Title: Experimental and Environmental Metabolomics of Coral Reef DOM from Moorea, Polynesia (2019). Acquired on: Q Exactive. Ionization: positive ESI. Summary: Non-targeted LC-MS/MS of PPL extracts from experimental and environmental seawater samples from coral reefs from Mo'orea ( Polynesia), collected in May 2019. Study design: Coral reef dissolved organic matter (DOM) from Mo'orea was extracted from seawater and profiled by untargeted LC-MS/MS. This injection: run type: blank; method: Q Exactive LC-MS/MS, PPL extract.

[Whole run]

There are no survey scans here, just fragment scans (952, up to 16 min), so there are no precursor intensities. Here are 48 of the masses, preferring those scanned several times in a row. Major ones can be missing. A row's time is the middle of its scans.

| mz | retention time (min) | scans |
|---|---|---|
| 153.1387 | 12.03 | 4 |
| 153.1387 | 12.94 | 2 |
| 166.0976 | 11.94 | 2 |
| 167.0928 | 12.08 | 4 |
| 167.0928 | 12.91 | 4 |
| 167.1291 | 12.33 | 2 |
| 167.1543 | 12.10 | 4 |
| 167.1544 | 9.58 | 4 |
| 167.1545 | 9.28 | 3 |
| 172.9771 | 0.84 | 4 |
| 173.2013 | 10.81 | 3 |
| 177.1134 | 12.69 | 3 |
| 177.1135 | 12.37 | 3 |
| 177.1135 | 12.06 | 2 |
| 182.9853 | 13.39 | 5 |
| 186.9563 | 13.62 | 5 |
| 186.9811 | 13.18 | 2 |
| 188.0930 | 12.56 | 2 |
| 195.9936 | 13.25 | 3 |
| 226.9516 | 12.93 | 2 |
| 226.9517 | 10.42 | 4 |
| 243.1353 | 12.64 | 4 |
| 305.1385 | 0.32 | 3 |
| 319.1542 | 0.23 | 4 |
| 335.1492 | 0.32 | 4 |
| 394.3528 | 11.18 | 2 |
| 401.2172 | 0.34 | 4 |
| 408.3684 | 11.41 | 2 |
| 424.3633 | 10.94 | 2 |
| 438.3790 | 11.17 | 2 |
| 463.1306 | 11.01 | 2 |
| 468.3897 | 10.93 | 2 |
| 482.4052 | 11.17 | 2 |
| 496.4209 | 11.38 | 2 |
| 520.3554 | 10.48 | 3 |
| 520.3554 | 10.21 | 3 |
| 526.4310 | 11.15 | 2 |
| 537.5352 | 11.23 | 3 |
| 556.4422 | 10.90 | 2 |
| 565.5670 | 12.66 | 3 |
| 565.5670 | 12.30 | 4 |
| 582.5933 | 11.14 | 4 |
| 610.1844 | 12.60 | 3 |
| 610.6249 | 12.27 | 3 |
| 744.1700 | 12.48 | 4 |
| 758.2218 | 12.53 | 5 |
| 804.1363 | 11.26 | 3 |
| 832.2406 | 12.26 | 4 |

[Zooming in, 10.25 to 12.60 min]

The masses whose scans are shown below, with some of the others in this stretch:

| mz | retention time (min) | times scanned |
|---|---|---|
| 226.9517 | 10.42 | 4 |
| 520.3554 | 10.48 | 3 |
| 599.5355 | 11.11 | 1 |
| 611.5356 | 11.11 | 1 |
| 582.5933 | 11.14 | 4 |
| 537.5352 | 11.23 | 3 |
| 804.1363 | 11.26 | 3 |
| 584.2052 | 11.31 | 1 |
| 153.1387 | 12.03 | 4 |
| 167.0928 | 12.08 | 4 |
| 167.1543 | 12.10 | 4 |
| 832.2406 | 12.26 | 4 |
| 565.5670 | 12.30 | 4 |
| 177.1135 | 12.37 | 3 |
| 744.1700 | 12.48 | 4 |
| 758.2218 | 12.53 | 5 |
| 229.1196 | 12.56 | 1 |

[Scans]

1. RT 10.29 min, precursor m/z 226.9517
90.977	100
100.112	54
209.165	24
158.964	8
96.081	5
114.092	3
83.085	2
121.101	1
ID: Likely salt cluster ion. This scan alone may not settle the call. (p = 0.78)

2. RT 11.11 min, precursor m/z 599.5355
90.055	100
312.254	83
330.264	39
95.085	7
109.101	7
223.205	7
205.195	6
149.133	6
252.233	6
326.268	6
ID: Tentatively 2-(8-octadecanoyloxypentadecanoylamino)acetic acid, CCCCCCCCCCCCCCCCCC(=O)OC(CCCCCCC)CCCCCCC(=O)NCC(=O)O or a related isomer (C35H67NO5, [M+NH4]+). (p = 0.51). Class: Carboxylic acids and derivatives.
Fragment ions:
  90.055 C3H8NO2+
  95.085 C7H11+
  109.101 C8H13+
  149.133 C11H17+
  205.195 C15H25+
  223.205 C15H27O+
  252.233 C16H30NO+
  312.254 C18H34NO3+
  326.268 C19H36NO3+
  330.264 C18H36NO4+

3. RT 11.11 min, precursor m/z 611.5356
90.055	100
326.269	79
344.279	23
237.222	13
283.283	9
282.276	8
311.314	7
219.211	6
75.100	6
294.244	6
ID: Best ion formula, uncertain: C36H71N2O5+. (p = 0.81).
Fragment ions:
  90.055 C3H8NO2+
  219.211 C16H27+
  237.222 C16H29O+
  294.244 C18H32NO2+
  326.269 C19H36NO3+
  344.279 C19H38NO4+

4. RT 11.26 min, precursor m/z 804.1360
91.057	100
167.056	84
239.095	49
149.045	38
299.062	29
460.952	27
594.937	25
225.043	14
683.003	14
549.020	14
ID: Likely siloxane background ion. (p = 0.95)

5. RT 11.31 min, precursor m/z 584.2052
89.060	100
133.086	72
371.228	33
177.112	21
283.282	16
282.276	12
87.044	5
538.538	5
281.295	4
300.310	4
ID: Low-mass fragments fit 133.086 C6H13O3+, 89.060 C4H9O2+, 87.044 C4H7O2+. Often a marker: 133.086 (polyethylene glycol unit), 89.060 (polyethylene glycol unit); isomers are possible.

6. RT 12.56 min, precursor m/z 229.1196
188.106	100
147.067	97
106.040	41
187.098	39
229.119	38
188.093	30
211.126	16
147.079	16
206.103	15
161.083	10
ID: Best ion formula, uncertain: C11H13N6+. (p = 0.57).
Fragment ions:
  106.040 C5H4N3+
  147.067 C7H7N4+ (loss of C4H6N2)
  147.079 C8H9N3+•
  161.083 C8H9N4+ (loss of C3H4N2)
  187.098 C10H11N4+ (loss of CH2N2)
  188.093 C9H10N5+ (loss of C2H3N)
  188.106 C10H12N4+•
  229.119 precursor

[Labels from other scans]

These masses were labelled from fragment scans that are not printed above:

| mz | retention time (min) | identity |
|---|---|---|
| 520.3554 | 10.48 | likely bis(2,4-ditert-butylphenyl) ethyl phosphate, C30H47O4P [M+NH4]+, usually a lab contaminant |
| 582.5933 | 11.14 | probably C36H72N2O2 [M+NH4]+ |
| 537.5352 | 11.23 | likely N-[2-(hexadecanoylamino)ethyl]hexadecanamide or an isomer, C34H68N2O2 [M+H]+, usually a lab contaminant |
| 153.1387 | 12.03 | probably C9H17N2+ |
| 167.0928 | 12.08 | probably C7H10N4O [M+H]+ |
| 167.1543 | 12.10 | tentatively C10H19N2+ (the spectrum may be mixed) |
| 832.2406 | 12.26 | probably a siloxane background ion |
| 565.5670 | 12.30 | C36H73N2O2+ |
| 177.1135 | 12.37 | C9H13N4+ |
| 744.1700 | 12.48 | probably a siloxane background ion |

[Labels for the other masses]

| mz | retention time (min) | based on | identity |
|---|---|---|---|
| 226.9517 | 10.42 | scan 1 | probably a salt cluster ion |
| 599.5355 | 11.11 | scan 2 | tentatively 2-(8-octadecanoyloxypentadecanoylamino)acetic acid or an isomer, C35H67NO5 [M+NH4]+ |
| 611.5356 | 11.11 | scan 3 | tentatively C36H71N2O5+ |
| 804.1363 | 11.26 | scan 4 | probably a siloxane background ion |
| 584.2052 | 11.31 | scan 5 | unknown |
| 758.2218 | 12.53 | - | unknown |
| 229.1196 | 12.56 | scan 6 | tentatively C11H13N6+ |